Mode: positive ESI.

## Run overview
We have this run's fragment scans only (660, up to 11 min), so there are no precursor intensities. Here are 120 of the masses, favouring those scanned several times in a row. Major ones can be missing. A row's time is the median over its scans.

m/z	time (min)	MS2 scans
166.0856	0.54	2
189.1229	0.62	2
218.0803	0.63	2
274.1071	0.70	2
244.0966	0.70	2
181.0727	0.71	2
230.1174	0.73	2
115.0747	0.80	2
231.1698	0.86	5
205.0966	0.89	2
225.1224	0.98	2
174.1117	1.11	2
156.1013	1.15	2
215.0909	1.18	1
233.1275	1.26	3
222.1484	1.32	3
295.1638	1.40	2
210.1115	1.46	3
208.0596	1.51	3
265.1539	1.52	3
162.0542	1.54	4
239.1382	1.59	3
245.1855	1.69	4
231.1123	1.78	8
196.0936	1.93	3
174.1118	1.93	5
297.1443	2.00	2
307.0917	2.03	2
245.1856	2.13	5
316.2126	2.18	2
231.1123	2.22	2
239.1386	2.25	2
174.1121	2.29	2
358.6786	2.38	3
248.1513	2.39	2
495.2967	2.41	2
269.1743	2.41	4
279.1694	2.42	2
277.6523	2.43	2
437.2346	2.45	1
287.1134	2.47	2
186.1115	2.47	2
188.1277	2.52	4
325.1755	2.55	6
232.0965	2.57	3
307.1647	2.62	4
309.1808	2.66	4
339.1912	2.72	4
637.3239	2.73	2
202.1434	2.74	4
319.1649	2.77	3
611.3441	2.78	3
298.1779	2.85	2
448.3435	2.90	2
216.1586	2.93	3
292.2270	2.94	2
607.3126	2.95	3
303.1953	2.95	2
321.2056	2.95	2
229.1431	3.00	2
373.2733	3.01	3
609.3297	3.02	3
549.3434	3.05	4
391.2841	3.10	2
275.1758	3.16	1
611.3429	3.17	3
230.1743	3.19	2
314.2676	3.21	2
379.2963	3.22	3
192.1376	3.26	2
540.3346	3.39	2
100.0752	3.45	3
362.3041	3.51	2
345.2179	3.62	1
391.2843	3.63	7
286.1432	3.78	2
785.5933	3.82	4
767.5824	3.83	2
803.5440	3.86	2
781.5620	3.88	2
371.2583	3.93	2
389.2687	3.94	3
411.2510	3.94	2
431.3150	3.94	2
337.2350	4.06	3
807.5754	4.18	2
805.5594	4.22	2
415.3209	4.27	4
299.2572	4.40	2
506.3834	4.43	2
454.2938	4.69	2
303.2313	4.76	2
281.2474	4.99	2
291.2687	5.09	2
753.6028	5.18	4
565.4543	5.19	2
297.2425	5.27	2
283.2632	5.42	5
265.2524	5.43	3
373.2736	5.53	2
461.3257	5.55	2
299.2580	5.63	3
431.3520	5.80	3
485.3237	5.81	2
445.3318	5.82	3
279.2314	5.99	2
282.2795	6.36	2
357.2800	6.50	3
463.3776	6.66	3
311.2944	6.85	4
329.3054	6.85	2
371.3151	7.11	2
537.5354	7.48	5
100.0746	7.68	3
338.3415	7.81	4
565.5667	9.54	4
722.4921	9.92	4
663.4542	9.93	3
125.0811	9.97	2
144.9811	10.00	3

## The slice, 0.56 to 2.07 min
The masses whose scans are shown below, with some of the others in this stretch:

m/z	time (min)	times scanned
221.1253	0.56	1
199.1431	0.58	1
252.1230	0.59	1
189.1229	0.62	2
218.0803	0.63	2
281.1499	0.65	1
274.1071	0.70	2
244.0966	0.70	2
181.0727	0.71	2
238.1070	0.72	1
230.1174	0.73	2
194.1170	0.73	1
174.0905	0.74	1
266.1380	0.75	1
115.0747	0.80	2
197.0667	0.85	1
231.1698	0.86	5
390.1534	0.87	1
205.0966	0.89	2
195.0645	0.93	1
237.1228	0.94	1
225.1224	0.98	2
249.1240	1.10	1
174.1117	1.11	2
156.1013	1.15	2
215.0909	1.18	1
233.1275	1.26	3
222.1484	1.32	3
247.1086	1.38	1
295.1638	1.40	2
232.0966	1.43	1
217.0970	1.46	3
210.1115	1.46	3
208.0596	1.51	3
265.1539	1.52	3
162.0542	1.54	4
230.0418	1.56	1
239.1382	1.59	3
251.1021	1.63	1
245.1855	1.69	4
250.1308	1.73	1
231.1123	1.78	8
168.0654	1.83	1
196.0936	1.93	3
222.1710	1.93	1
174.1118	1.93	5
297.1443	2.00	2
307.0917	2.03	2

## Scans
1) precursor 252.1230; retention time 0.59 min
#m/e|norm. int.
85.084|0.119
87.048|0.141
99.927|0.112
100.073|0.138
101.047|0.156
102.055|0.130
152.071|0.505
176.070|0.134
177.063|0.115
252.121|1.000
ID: Likely formula C13H17NO4 ([M+H]+, ion C13H18NO4+).

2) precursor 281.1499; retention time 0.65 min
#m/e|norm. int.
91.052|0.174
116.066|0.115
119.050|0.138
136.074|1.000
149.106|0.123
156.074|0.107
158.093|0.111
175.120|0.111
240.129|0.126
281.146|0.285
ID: Best ion formula, uncertain: C14H21N2O4+. Confidence 0.53.
Peak formulas, by exact mass: 149.106 = C9H13N2+; 281.146 = C14H21N2O4+ (precursor)

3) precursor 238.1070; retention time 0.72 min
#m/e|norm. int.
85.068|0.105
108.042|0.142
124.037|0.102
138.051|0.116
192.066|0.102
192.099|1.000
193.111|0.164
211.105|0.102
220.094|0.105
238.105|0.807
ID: Best ion formula, uncertain: C12H16NO4+.

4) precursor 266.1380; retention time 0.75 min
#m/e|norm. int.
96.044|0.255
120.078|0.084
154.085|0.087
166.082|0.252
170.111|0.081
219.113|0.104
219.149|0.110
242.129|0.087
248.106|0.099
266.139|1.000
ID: Best ion formula, uncertain: C14H20NO4+.

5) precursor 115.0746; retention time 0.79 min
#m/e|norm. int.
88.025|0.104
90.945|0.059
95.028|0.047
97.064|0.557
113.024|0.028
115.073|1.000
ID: Likely formula C6H10O2 ([M+H]+, ion C6H11O2+). Confidence 0.92.
Peak formulas, by exact mass: 97.064 = C6H9O+ (H2O lost)
Chance of each structure for C6H10O2 [M+H]+: Gamma-Caprolactone, CCC1CCC(=O)O1 27%; something else 73%

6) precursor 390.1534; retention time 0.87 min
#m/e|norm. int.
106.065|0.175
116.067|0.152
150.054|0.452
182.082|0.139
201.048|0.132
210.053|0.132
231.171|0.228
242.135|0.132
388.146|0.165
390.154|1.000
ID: Best ion formula, uncertain: C20H24NO7+.

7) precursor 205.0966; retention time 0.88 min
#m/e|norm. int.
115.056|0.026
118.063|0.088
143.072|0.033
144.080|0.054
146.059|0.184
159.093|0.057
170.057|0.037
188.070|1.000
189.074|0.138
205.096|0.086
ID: C11H12N2O2, seen as [M+H]+. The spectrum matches Tryptophan, NC(Cc1c[nH]c2ccccc12)C(=O)O (MSI level 2). Alternative with the same formula: O=C(O)CNCc1c[nH]c2ccccc12. Belongs to Organoheterocyclic compounds / Indoles and derivatives.
Peak formulas, by exact mass: 144.080 = C10H10N+ (CH3NO2 lost); 146.059 = C9H8NO+ (C2H5NO lost); 188.070 = C11H10NO2+ (NH3 lost); 205.096 = C11H13N2O2+ (precursor)

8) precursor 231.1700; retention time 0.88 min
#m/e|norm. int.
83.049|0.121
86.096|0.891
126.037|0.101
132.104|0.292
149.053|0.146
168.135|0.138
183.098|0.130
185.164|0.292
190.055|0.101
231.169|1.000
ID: Likely formula C11H22N2O3 ([M+H]+, ion C11H23N2O3+). Confidence 0.96.
Peak formulas, by exact mass: 83.049 = C5H7O+; 86.096 = C5H12N+; 185.164 = C10H21N2O+ (CH2O2 lost); 231.169 = C11H23N2O3+ (precursor)

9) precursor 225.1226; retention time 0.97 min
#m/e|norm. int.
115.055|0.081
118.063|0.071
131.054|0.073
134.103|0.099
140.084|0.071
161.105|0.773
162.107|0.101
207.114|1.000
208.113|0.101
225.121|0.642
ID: Ion formula C11H17N2O3+; adduct and structure open. A better scan would help confirm this.

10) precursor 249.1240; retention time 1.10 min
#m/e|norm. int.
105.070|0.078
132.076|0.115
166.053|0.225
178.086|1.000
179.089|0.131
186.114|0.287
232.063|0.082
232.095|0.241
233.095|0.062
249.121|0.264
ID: Best ion formula, uncertain: C13H17N2O3+. Confidence 0.55.
Peak formulas, by exact mass: 105.070 = C8H9+; 166.053 = C11H6N2+•; 178.086 = C10H12NO2+ (C3H5NO lost); 186.114 = C12H14N2+•; 232.095 = C13H14NO3+ (NH3 lost); 249.121 = C13H17N2O3+ (precursor)

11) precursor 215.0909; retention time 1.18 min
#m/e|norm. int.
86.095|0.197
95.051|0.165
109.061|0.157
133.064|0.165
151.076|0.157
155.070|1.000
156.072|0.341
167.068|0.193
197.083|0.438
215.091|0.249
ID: Mass differences fit C2H4O2 to 155.070, CH2O2 + H2O to 151.076. Small ions: 155.070 C8H11O3+, 151.076 C9H11O2+.

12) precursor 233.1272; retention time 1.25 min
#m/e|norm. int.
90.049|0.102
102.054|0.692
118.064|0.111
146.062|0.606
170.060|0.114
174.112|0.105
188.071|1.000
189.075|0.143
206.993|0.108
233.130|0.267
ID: Likely formula C13H16N2O2 ([M+H]+, ion C13H17N2O2+). Confidence 0.93. Likely class: Indoles and derivatives.
Peak formulas, by exact mass: 102.054 = C4H8NO2+; 118.064 = C8H8N+; 170.060 = C11H8NO+; 188.071 = C11H10NO2+ (C2H7N lost); 233.130 = C13H17N2O2+ (precursor)
Chance of each structure for C13H16N2O2 [M+H]+: 2-(dimethylamino)-3-(1H-indol-3-yl)propanoic acid, CN(C)C(Cc1c[nH]c2ccccc12)C(=O)O 53%; something else 47%

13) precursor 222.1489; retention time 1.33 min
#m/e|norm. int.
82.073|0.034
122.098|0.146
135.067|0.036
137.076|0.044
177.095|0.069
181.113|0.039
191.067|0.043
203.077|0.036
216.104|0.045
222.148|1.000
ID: Best ion formula, uncertain: C13H20NO2+. A better scan would help confirm this.

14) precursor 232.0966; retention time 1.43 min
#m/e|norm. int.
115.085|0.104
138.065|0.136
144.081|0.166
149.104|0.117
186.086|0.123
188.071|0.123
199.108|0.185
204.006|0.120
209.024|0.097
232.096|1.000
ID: Best ion formula, uncertain: C13H14NO3+. The call may need more than this one scan.

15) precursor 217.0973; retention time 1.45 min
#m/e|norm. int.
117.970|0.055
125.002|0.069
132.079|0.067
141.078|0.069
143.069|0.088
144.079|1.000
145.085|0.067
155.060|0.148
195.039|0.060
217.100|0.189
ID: Likely formula C12H12N2O2 ([M+H]+, ion C12H13N2O2+). Confidence 0.91.
Peak formulas, by exact mass: 132.079 = C9H10N+ (C3H3NO2 lost); 144.079 = C10H10N+ (C2H3NO2 lost); 155.060 = C10H7N2+ (C2H6O2 lost)

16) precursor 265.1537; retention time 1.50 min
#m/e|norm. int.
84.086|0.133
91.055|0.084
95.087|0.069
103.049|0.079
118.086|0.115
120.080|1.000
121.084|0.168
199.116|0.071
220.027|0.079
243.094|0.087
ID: Likely formula C14H20N2O3 ([M+H]+, ion C14H21N2O3+). Confidence 0.97.
Peak formulas, by exact mass: 103.049 = C3H7N2O2+; 118.086 = C5H12NO2+; 120.080 = C8H10N+
Chance of each structure for C14H20N2O3 [M+H]+: Phenylalanylvaline, CC(C)C(NC(=O)C(N)Cc1ccccc1)C(=O)O 13%; something else 87%

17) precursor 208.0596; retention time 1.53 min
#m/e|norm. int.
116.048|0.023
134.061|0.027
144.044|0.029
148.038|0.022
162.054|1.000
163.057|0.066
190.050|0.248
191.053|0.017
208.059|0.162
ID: Likely formula C10H9NO4 ([M+H]+, ion C10H10NO4+). Confidence 0.98.
Peak formulas, by exact mass: 162.054 = C9H8NO2+ (CH2O2 lost); 190.050 = C10H8NO3+ (H2O lost); 208.059 = C10H10NO4+ (precursor)
Chance of each structure for C10H9NO4 [M+H]+: 2-(6-hydroxy-2-oxo-1,3-dihydroindol-3-yl)acetic acid, O=C(O)CC1C(=O)Nc2cc(O)ccc21 8%; 2-(7-hydroxy-2-oxo-1,3-dihydroindol-3-yl)acetic acid, O=C(O)CC1C(=O)Nc2c(O)cccc21 7%; 2-(5-hydroxy-2-oxo-1,3-dihydroindol-3-yl)acetic acid, O=C(O)CC1C(=O)Nc2ccc(O)cc21 (in silico) 5%; something else 80%

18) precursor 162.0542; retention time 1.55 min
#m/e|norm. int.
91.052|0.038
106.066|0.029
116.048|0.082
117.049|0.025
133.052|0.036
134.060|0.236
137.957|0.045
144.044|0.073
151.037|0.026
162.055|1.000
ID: Ion formula C9H8NO2+; adduct and structure open. Confidence 1.00. Likely class: Quinolines and derivatives. Possibly formed in the source.
Peak formulas, by exact mass: 116.048 = C8H6N+ (CH2O2 lost); 133.052 = C8H7NO+•; 134.060 = C8H8NO+ (CO lost); 144.044 = C9H6NO+ (H2O lost); 162.055 = C9H8NO2+ (precursor)

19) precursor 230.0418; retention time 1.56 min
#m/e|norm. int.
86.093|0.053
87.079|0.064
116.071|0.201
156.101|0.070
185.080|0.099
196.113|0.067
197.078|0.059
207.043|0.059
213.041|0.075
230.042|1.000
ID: Elutes with scan 17, and together they fit one molecule, C10H9NO4, as [M+H]+ there and [M+Na]+ here. The ion is then C10H9NNaO4+.

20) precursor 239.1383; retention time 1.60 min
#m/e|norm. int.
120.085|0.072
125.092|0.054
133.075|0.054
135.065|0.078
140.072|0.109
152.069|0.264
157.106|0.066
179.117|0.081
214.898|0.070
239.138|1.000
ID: Mass differences fit C2H4O2 to 179.117. Small ions: 133.075 C8H9N2+.

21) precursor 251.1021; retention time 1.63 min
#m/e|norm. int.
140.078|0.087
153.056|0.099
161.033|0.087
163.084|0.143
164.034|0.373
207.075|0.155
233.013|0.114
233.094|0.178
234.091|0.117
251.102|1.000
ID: Likely formula C12H14N2O4 ([M+H]+, ion C12H15N2O4+).

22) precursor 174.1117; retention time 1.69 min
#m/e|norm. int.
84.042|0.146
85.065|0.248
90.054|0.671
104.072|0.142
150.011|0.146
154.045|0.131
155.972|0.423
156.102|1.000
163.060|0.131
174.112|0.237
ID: Likely formula C8H15NO3 ([M+H]+, ion C8H16NO3+). Confidence 0.85.
Peak formulas, by exact mass: 85.065 = C5H9O+ (C3H7NO2 lost); 90.054 = C3H8NO2+ (C5H8O lost); 156.102 = C8H14NO2+ (H2O lost); 174.112 = C8H16NO3+ (precursor)

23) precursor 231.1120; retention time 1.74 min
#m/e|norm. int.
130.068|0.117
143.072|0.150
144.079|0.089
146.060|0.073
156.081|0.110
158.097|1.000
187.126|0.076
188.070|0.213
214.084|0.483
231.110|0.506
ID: Level 3: C13H14N2O2 | [M+H]+ | Tetrahydroharman-3-carboxylic acid or isomer | CC1NC(C(=O)O)Cc2c1[nH]c1ccccc21. (Alkaloids and derivatives > Harmala alkaloids).
Peak formulas, by exact mass: 143.072 = C10H9N+•; 144.079 = C10H10N+ (C3H5NO2 lost); 146.060 = C9H8NO+ (C4H7NO lost); 158.097 = C11H12N+ (C2H3NO2 lost); 188.070 = C11H10NO2+ (C2H5N lost); 214.084 = C13H12NO2+ (NH3 lost); 231.110 = C13H15N2O2+ (precursor)

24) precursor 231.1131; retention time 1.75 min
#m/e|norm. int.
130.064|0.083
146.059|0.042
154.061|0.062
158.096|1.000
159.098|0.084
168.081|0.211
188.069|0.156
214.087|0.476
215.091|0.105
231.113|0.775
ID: Level 3: C13H14N2O2 | [M+H]+ | Tetrahydroharman-3-carboxylic acid or isomer | CC1NC(C(=O)O)Cc2c1[nH]c1ccccc21. Compound class: Alkaloids and derivatives / Harmala alkaloids.
Peak formulas, by exact mass: 130.064 = C9H8N+; 146.059 = C9H8NO+ (C4H7NO lost); 158.096 = C11H12N+ (C2H3NO2 lost); 168.081 = C12H10N+ (CH5NO2 lost); 188.069 = C11H10NO2+ (C2H5N lost); 214.087 = C13H12NO2+ (NH3 lost); 231.113 = C13H15N2O2+ (precursor)

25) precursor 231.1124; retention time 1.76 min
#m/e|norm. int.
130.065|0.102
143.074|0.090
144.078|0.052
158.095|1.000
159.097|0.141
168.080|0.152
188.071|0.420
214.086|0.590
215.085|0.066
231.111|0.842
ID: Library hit: Tetrahydroharman-3-carboxylic acid; C13H14N2O2; [M+H]+; CC1NC(C(=O)O)Cc2c1[nH]c1ccccc21.
Peak formulas, by exact mass: 130.065 = C9H8N+ indolylmethyl (quinolinium); 158.095 = C11H12N+ (C2H3NO2 lost); 168.080 = C12H10N+ (CH5NO2 lost); 188.071 = C11H10NO2+ (C2H5N lost); 214.086 = C13H12NO2+ (NH3 lost); 231.111 = C13H15N2O2+ (precursor)

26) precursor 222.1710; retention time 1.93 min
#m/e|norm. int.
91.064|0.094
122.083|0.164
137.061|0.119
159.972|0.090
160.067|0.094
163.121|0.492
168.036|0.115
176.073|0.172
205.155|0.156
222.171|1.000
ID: Best ion formula, uncertain: C11H20N5+. The call may need more than this one scan.

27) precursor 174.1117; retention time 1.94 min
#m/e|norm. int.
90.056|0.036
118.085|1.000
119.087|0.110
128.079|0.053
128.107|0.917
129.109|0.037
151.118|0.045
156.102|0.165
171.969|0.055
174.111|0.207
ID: Likely formula C8H15NO3 ([M+H]+, ion C8H16NO3+). Confidence 0.99.
Peak formulas, by exact mass: 118.085 = C5H12NO2+ (C3H4O lost); 128.107 = C7H14NO+ (CH2O2 lost); 156.102 = C8H14NO2+ (H2O lost); 174.111 = C8H16NO3+ (precursor)
Chance of each structure for C8H15NO3 [M+H]+: 3-methyl-2-(propanoylamino)butanoic acid, CCC(=O)NC(C(=O)O)C(C)C 9%; 2-(propanoylamino)pentanoic acid, CCCC(NC(=O)CC)C(=O)O 4%; something else 87%

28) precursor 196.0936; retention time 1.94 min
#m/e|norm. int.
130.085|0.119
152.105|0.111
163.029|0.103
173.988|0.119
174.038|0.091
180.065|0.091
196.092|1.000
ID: This mass peaks at the same time as that of scan 22, and the two masses fit one molecule, C8H15NO3, as [M+H]+ there and [M+Na]+ here. So this ion is probably C8H15NNaO3+.

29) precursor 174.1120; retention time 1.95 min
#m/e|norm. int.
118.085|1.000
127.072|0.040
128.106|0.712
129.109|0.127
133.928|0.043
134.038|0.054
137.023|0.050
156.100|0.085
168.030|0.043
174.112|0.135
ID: Mass differences fit CH2O2 to 128.106. Formula candidates: C8H16NO3+ 0.94. Top candidate: [M+H]+ of C8H15NO3. Under C8H16NO3+: fragments: 128.106 C7H14NO+, 118.085 C5H12NO2+.

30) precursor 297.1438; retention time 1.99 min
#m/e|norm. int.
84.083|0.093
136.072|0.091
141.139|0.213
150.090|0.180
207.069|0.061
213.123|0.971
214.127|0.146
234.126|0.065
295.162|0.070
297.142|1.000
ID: Formula candidates: C14H21N2O5+ 0.15.

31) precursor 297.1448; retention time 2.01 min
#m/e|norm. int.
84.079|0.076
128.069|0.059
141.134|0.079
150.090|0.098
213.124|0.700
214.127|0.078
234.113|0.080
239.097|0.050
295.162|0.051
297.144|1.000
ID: Formula candidates: C14H21N2O5+ 0.54. Top candidate: [M+H]+ of C14H20N2O5. Under C14H21N2O5+: assigned product ions: 234.113 C13H16NO3+, 213.124 C10H17N2O3+, 150.090 C9H12NO+, 128.069 C6H10NO2+, 84.079 C5H10N+.

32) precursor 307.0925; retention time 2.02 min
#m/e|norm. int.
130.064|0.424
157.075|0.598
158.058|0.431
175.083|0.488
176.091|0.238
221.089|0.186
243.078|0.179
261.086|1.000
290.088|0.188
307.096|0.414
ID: Mass differences fit CH2O2 to 261.086. Small ions: 130.064 C9H8N+. Possible markers: 130.064 (indole methylene).

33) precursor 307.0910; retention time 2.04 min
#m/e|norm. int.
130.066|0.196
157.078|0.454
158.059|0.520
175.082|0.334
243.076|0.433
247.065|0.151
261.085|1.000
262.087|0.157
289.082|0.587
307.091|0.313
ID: Mass differences fit CH2O2 to 261.085, CH2O2 + H2O to 243.076.

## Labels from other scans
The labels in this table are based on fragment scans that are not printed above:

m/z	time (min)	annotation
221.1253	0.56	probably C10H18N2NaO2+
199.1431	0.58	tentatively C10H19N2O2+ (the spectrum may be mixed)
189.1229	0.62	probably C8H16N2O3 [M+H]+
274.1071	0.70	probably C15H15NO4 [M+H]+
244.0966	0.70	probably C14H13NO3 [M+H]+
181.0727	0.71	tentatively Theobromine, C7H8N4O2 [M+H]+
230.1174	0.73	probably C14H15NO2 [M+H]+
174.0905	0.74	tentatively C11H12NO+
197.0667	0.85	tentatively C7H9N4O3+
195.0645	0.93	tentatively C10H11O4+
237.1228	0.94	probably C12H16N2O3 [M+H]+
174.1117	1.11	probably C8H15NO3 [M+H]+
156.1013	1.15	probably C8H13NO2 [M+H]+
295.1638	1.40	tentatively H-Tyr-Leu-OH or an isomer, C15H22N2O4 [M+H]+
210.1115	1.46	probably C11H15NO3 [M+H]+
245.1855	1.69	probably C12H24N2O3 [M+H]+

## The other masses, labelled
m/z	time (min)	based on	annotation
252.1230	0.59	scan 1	probably C13H17NO4 [M+H]+
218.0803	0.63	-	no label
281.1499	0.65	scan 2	tentatively C14H21N2O4+
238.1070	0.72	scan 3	tentatively C12H16NO4+
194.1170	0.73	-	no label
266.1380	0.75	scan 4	tentatively C14H20NO4+
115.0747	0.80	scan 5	probably C6H10O2 [M+H]+
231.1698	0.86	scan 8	probably C11H22N2O3 [M+H]+
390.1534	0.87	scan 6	tentatively C20H24NO7+
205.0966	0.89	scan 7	putatively Tryptophan or an isomer, C11H12N2O2 [M+H]+
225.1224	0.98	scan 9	probably C11H17N2O3+
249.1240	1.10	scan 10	tentatively C13H17N2O3+
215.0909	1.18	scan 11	no label
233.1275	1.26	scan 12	probably C13H16N2O2 [M+H]+
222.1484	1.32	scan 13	tentatively C13H20NO2+
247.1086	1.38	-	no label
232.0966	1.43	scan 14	tentatively C13H14NO3+
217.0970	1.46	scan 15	probably C12H12N2O2 [M+H]+
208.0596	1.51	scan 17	probably C10H9NO4 [M+H]+
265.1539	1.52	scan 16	probably C14H20N2O3 [M+H]+
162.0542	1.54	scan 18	C9H8NO2+
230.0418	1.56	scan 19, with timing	probably [M+Na]+ of the molecule that gives 208.0596 (C10H9NO4)
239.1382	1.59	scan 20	no label
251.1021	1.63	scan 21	probably C12H14N2O4 [M+H]+
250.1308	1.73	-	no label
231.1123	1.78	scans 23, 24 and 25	putatively Tetrahydroharman-3-carboxylic acid, C13H14N2O2 [M+H]+
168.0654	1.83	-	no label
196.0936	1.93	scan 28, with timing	probably [M+Na]+ of the molecule that gives 174.1118 (C8H15NO3)
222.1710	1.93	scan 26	tentatively C11H20N5+
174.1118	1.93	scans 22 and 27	probably C8H15NO3 [M+H]+
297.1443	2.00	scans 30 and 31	no label
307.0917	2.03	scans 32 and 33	no label

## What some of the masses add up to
- At 1.51 min, 2 masses probably come from one molecule, C10H9NO4: 208.0596 [M+H]+ and 230.0418 [M+Na]+.
- At 1.93 min, 2 masses probably come from one molecule, C8H15NO3: 174.1118 [M+H]+ and 196.0936 [M+Na]+.